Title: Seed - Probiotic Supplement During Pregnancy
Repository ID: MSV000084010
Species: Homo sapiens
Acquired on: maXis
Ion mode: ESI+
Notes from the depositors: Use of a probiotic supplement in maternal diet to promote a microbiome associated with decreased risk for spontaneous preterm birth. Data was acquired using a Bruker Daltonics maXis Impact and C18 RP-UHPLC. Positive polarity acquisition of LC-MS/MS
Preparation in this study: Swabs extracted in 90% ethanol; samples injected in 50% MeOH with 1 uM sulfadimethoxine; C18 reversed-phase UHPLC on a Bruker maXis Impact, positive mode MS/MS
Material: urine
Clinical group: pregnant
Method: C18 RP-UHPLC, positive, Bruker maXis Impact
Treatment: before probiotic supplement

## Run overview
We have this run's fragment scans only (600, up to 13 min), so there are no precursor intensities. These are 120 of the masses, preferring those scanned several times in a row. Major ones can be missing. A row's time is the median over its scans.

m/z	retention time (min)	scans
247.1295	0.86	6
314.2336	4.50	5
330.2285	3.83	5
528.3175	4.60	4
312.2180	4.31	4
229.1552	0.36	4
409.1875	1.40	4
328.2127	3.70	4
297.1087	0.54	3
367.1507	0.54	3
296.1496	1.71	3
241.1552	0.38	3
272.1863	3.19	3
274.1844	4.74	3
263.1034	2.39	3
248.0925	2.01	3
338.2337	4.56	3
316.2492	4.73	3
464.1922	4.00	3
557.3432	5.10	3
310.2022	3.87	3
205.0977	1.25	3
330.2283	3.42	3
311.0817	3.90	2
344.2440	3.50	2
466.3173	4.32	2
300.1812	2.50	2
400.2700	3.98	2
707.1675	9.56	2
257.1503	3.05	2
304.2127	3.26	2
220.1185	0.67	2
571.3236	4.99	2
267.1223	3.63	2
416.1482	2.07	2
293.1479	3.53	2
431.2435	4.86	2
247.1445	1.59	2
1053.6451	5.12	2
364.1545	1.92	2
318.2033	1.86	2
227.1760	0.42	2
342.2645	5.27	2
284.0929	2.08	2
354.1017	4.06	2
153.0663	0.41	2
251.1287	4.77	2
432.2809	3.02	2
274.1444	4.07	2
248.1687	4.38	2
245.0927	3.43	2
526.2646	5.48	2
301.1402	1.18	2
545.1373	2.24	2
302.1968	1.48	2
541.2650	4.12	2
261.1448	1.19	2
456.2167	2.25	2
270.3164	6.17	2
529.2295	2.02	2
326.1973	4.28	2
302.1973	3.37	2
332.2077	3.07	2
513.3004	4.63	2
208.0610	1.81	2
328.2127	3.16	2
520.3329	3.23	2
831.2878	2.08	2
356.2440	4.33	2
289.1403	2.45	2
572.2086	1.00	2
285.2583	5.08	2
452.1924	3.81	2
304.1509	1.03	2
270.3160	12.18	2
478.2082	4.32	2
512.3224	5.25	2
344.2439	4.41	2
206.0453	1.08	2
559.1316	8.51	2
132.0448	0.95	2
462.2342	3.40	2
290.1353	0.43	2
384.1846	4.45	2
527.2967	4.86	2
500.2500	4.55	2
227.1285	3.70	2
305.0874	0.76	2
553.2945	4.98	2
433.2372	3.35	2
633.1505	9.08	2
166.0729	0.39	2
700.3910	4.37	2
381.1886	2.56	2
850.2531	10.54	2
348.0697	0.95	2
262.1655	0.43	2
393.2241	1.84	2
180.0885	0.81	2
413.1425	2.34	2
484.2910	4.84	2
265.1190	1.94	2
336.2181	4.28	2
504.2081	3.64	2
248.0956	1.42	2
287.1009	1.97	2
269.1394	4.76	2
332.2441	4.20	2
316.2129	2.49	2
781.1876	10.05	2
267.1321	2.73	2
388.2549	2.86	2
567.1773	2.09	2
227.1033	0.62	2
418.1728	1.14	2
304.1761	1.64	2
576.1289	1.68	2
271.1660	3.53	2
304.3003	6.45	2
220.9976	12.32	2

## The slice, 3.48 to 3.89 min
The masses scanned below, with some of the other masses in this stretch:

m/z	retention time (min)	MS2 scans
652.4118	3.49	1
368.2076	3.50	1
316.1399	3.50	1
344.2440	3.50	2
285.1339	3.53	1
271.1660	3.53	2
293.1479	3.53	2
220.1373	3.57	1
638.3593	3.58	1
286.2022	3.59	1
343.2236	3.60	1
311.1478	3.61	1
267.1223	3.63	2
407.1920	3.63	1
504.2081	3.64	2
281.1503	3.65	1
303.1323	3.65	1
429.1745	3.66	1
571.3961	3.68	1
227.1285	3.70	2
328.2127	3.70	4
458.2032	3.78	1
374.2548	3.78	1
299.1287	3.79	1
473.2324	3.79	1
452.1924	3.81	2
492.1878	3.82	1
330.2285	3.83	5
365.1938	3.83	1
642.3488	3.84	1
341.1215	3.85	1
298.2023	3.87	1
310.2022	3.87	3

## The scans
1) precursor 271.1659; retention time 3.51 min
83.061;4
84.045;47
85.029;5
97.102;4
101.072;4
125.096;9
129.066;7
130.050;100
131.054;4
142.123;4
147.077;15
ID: Likely formula C13H22N2O4 ([M+H]+, ion C13H23N2O4+). Likely class: Carboxylic acids and derivatives.
Fragment ions: 83.061 = C4H7N2+; 84.045 = C4H6NO+; 85.029 = C4H5O2+; 97.102 = C7H13+; 125.096 = C8H13O+; 129.066 = C5H9N2O2+; 130.050 = C5H8NO3+; 142.123 = C8H16NO+; 147.077 = C5H11N2O3+

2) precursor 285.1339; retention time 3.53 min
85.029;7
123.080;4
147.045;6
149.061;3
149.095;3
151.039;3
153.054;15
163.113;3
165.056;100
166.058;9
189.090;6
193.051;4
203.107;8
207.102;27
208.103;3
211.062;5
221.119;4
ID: Tentatively Cc1c(CCCC(C)O)oc(CCC(=O)O)c1C(=O)O (C14H20O6, [M+H]+).
Fragment ions: 85.029 = C4H5O2+; 147.045 = C9H7O2+; 153.054 = C8H9O3+; 165.056 = C9H9O3+; 203.107 = C13H15O2+; 207.102 = C12H15O3+ loss of C2H6O3
Possible structures for C14H20O6 [M+H]+ (probability): Cc1c(CCCC(C)O)oc(CCC(=O)O)c1C(=O)O, p=57%; something else, p=43%

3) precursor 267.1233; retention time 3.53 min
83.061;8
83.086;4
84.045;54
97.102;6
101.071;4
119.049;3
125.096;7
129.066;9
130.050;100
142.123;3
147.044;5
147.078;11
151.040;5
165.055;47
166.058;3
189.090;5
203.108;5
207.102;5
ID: The ion is C14H19O5+. Another ion of the same compound would help confirm this. Much of the strong signal is not assigned to this ion.

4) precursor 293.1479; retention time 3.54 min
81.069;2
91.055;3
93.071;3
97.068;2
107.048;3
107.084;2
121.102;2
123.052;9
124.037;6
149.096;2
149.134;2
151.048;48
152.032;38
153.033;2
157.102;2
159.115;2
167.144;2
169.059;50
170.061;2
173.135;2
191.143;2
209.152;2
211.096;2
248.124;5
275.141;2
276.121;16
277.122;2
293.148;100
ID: Elutes with scan 1, and the two masses fit one molecule, C13H22N2O4, as [M+H]+ there and [M+Na]+ here. The ion is then C13H22N2NaO4+.
Fragment ions: 91.055 = C7H7+; 93.071 = C7H9+; 124.037 = C4H7NNaO2+; 151.048 = C5H8N2NaO2+; 152.032 = C5H7NNaO3+; 157.102 = C12H13+; 169.059 = C5H10N2NaO3+; 276.121 = C13H19NNaO4+ loss of NH3; 293.148 = C13H22N2NaO4+ (precursor)

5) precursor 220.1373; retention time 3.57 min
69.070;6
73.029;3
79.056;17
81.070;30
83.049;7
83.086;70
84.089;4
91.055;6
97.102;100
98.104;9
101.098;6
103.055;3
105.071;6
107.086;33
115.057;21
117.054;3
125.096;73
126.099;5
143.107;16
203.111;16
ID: Best ion formula, uncertain: C10H22NO2S+. This spectrum alone may not be enough to confirm it.
Fragment ions: 69.070 = C5H9+; 81.070 = C6H9+; 83.049 = C5H7O+; 83.086 = C6H11+; 91.055 = C7H7+; 97.102 = C7H13+; 105.071 = C8H9+; 107.086 = C8H11+; 115.057 = C6H11S+; 125.096 = C8H13O+; 143.107 = C8H15O2+ loss of C2H7NS; 203.111 = C10H19O2S+ loss of NH3

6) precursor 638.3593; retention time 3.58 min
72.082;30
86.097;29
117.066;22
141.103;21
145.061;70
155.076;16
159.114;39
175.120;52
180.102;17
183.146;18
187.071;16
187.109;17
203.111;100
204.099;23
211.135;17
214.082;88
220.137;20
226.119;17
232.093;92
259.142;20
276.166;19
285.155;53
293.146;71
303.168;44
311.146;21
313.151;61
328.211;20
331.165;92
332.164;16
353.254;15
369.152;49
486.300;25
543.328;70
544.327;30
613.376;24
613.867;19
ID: Low-mass fragments fit 145.061 C5H9N2O3+, 141.103 C7H13N2O+, 117.066 C4H9N2O2+, 86.097 C5H12N+, 72.082 C4H10N+.

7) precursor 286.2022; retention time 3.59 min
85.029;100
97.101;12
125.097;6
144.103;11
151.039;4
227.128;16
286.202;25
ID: The ion is C15H28NO4+. Likely class: Fatty Acyls.
Fragment ions: 85.029 = C4H5O2+; 97.101 = C7H13+; 125.097 = C8H13O+; 144.103 = C7H14NO2+; 227.128 = C12H19O4+ loss of C3H9N; 286.202 = C15H28NO4+ (precursor)

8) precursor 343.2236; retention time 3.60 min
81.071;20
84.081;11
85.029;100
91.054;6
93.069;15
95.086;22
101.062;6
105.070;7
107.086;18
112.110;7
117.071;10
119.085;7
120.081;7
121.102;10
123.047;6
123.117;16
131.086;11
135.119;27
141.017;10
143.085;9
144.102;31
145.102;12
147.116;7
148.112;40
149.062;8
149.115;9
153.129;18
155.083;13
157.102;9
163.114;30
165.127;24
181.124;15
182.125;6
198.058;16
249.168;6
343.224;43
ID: Likely formula C17H30N2O5 ([M+H]+, ion C17H31N2O5+). This scan alone may not settle the call.
Fragment ions: 81.071 = C6H9+; 84.081 = C5H10N+; 85.029 = C4H5O2+; 91.054 = C7H7+; 93.069 = C7H9+; 95.086 = C7H11+; 105.070 = C8H9+; 107.086 = C8H11+; 117.071 = C9H9+; 120.081 = C8H10N+; 121.102 = C9H13+; 123.117 = C9H15+; 131.086 = C10H11+; 144.102 = C7H14NO2+; 145.102 = C11H13+; 148.112 = C10H14N+; 153.129 = C10H17O+; 157.102 = C12H13+; 165.127 = C11H17O+; 181.124 = C11H17O2+; 343.224 = C17H31N2O5+ (precursor)

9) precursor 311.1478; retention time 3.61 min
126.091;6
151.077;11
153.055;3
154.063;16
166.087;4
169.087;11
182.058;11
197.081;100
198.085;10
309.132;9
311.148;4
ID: Likely formula C16H22O6 ([M+H]+, ion C16H23O6+).
Fragment ions: 151.077 = C9H11O2+; 154.063 = C8H10O3+•; 169.087 = C9H13O3+; 182.058 = C9H10O4+•; 197.081 = C10H13O4+; 311.148 = C16H23O6+ (precursor)
Possible structures for C16H22O6 [M+H]+ (probability): COC1=C(OC)C(=O)C(CCC(C)CCC(=O)O)=C(C)C1=O, p=23%; COc1c(O)c(C)c2c(c1OC)OC(C)(CCC(=O)O)CC2, p=14%; something else, p=63%

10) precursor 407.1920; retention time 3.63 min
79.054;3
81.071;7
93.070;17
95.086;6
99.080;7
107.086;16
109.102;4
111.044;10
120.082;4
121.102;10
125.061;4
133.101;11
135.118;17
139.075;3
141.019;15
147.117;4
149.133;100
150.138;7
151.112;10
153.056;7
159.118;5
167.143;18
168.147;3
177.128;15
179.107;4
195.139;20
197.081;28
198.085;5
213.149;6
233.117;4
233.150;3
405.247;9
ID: Likely formula C18H30O10 ([M+H]+, ion C18H31O10+).
Fragment ions: 81.071 = C6H9+; 93.070 = C7H9+; 95.086 = C7H11+; 99.080 = C6H11O+; 107.086 = C8H11+; 111.044 = C6H7O2+; 121.102 = C9H13+; 135.118 = C10H15+; 141.019 = C6H5O4+; 149.133 = C11H17+; 151.112 = C10H15O+; 153.056 = C8H9O3+; 167.143 = C11H19O+; 177.128 = C12H17O+; 179.107 = C11H15O2+; 195.139 = C12H19O2+; 197.081 = C10H13O4+; 213.149 = C12H21O3+

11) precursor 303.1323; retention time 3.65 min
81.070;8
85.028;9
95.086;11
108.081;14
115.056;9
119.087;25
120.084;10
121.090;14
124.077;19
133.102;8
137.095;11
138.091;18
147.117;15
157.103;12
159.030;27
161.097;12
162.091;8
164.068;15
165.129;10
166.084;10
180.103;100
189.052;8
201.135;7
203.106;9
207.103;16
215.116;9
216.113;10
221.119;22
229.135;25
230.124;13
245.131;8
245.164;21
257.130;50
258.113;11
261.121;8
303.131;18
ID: Best ion formula, uncertain: C14H20N2NaO4+. Another ion of the same compound would help confirm this.
Fragment ions: 81.070 = C6H9+; 85.028 = C4H5O2+; 95.086 = C7H11+; 108.081 = C7H10N+; 119.087 = C9H11+; 124.077 = C7H10NO+; 133.102 = C10H13+; 137.095 = C7H14NaO+; 138.091 = C8H12NO+; 147.117 = C11H15+; 157.103 = C12H13+; 159.030 = C7H6NNaO2+•; 161.097 = C11H13O+; 162.091 = C10H12NO+; 164.068 = C7H11NNaO2+; 166.084 = C7H13NNaO2+; 180.103 = C10H14NO2+; 189.052 = C9H10NaO3+; 207.103 = C12H15O3+ loss of C2H5N2NaO; 215.116 = C11H16N2NaO+ loss of C3H4O3; 216.113 = C12H17NaO2+•; 229.135 = C14H17N2O+; 303.131 = C14H20N2NaO4+ (precursor)

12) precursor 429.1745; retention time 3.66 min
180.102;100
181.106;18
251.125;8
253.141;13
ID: Appears at about the same time as scan 10, and together they fit one molecule, C18H30O10, as [M+H]+ there and [M+Na]+ here. So this ion is probably C18H30NaO10+.

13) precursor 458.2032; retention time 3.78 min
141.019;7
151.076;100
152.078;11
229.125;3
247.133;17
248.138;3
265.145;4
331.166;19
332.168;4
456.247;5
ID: Likely formula C21H28O10 ([M+NH4]+, ion C21H32NO10+). Likely class: Organooxygen compounds.
Fragment ions: 141.019 = C6H5O4+; 151.076 = C9H11O2+; 247.133 = C15H19O3+
Possible structures for C21H28O10 [M+NH4]+ (probability): gamma-CEHC glucuronide, Cc1c(OC2OC(C(=O)O)C(O)C(O)C2O)cc2c(c1C)OC(C)(CCC(=O)O)CC2, p=45%; something else, p=55%

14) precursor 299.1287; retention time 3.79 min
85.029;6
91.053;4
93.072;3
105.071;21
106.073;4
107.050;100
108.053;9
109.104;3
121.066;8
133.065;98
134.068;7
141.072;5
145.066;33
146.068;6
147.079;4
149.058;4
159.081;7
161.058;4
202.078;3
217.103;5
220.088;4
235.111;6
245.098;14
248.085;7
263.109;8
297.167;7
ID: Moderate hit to Enterolactone, O=C1OCC(Cc2cccc(O)c2)C1Cc1cccc(O)c1; C18H18O4 as [M+H]+. The formula is firmer than the structure. Compound class: Lignans, neolignans and related compounds / Furanoid lignans.
Fragment ions: 105.071 = C8H9+; 107.050 = C7H7O+; 121.066 = C8H9O+; 133.065 = C9H9O+; 145.066 = C10H9O+; 159.081 = C11H11O+; 245.098 = C18H13O+ loss of 3 H2O; 263.109 = C18H15O2+ loss of 2 H2O

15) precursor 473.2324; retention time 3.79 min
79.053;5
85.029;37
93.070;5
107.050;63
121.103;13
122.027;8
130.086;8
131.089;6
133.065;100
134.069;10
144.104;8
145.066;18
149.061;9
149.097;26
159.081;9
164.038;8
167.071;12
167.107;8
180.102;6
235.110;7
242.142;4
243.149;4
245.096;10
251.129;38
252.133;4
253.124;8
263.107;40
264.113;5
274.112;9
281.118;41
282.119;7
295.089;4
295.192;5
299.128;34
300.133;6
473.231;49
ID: Low-mass fragments fit 149.097 C10H13O+, 107.050 C7H7O+, 85.029 C4H5O2+.

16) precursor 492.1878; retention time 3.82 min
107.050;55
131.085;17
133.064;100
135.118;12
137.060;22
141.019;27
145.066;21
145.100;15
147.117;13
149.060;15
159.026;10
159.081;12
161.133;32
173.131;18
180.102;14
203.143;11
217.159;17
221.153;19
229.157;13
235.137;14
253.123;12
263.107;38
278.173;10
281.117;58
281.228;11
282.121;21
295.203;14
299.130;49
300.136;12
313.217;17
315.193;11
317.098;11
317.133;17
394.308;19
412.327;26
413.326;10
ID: Likely formula C24H26O10 ([M+NH4]+, ion C24H30NO10+).
Fragment ions: 107.050 = C7H7O+; 133.064 = C9H9O+; 135.118 = C10H15+; 137.060 = C8H9O2+; 141.019 = C6H5O4+; 145.066 = C10H9O+; 147.117 = C11H15+; 149.060 = C9H9O2+; 159.081 = C11H11O+; 161.133 = C12H17+; 180.102 = C10H14NO2+; 203.143 = C14H19O+; 217.159 = C15H21O+; 235.137 = C17H17N+•; 253.123 = C17H17O2+; 263.107 = C18H15O2+; 281.117 = C18H17O3+; 299.130 = C18H19O4+; 313.217 = C21H29O2+
Possible structures for C24H26O10 [M+NH4]+ (probability): Enterolactone 3''-glucuronide, O=C1OCC(Cc2cccc(OC3OC(C(=O)O)C(O)C(O)C3O)c2)C1Cc1cccc(O)c1, p=9%; Enterolactone 3'-glucuronide, O=C1OCC(Cc2cccc(O)c2)C1Cc1cccc(OC2OC(C(=O)O)C(O)C(O)C2O)c1, p=6%; something else, p=85%

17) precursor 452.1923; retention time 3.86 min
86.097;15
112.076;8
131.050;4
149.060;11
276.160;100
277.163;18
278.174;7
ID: Likely formula C22H29NO9 ([M+H]+, ion C22H30NO9+). Likely class: Organooxygen compounds.
Fragment ions: 86.097 = C5H12N+; 112.076 = C6H10NO+; 131.050 = C9H7O+; 149.060 = C9H9O2+; 276.160 = C16H22NO3+

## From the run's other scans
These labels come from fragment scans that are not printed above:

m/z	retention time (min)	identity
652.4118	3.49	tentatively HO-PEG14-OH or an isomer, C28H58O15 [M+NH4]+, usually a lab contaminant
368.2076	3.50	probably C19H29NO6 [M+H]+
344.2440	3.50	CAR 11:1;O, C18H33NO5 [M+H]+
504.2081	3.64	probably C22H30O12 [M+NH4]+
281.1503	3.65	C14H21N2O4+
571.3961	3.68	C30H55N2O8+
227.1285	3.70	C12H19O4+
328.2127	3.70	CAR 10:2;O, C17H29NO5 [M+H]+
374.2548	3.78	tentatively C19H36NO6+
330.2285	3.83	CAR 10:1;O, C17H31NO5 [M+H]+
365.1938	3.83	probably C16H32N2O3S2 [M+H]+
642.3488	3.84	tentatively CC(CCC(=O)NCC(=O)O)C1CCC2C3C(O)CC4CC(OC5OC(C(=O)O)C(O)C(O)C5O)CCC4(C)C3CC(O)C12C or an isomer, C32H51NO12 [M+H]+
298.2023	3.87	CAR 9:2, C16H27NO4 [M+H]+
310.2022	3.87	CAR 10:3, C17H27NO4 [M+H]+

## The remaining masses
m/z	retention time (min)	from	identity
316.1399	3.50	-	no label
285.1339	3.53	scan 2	tentatively Cc1c(CCCC(C)O)oc(CCC(=O)O)c1C(=O)O, C14H20O6 [M+H]+
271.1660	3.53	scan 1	probably C13H22N2O4 [M+H]+
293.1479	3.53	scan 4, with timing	probably [M+Na]+ of the molecule that gives 271.1660 (C13H22N2O4)
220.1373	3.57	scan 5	tentatively C10H22NO2S+
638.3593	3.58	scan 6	no label
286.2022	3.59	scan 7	C15H28NO4+
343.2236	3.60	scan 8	probably C17H30N2O5 [M+H]+
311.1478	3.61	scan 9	probably C16H22O6 [M+H]+
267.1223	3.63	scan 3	probably C14H19O5+ (the spectrum may be mixed)
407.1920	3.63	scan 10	probably C18H30O10 [M+H]+
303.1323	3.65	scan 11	tentatively C14H20N2NaO4+
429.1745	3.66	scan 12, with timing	probably [M+Na]+ of the molecule that gives 407.1920 (C18H30O10)
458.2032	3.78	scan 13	probably C21H28O10 [M+NH4]+
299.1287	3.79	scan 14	tentatively Enterolactone or an isomer, C18H18O4 [M+H]+
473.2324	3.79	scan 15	no label
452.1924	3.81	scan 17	probably C22H29NO9 [M+H]+
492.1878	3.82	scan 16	probably C24H26O10 [M+NH4]+
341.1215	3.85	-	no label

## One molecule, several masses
- At 3.53 min, 2 masses probably come from one molecule, C13H22N2O4: 271.1660 [M+H]+ and 293.1479 [M+Na]+.
- At 3.63 min, 2 masses probably come from one molecule, C18H30O10: 407.1920 [M+H]+ and 429.1745 [M+Na]+.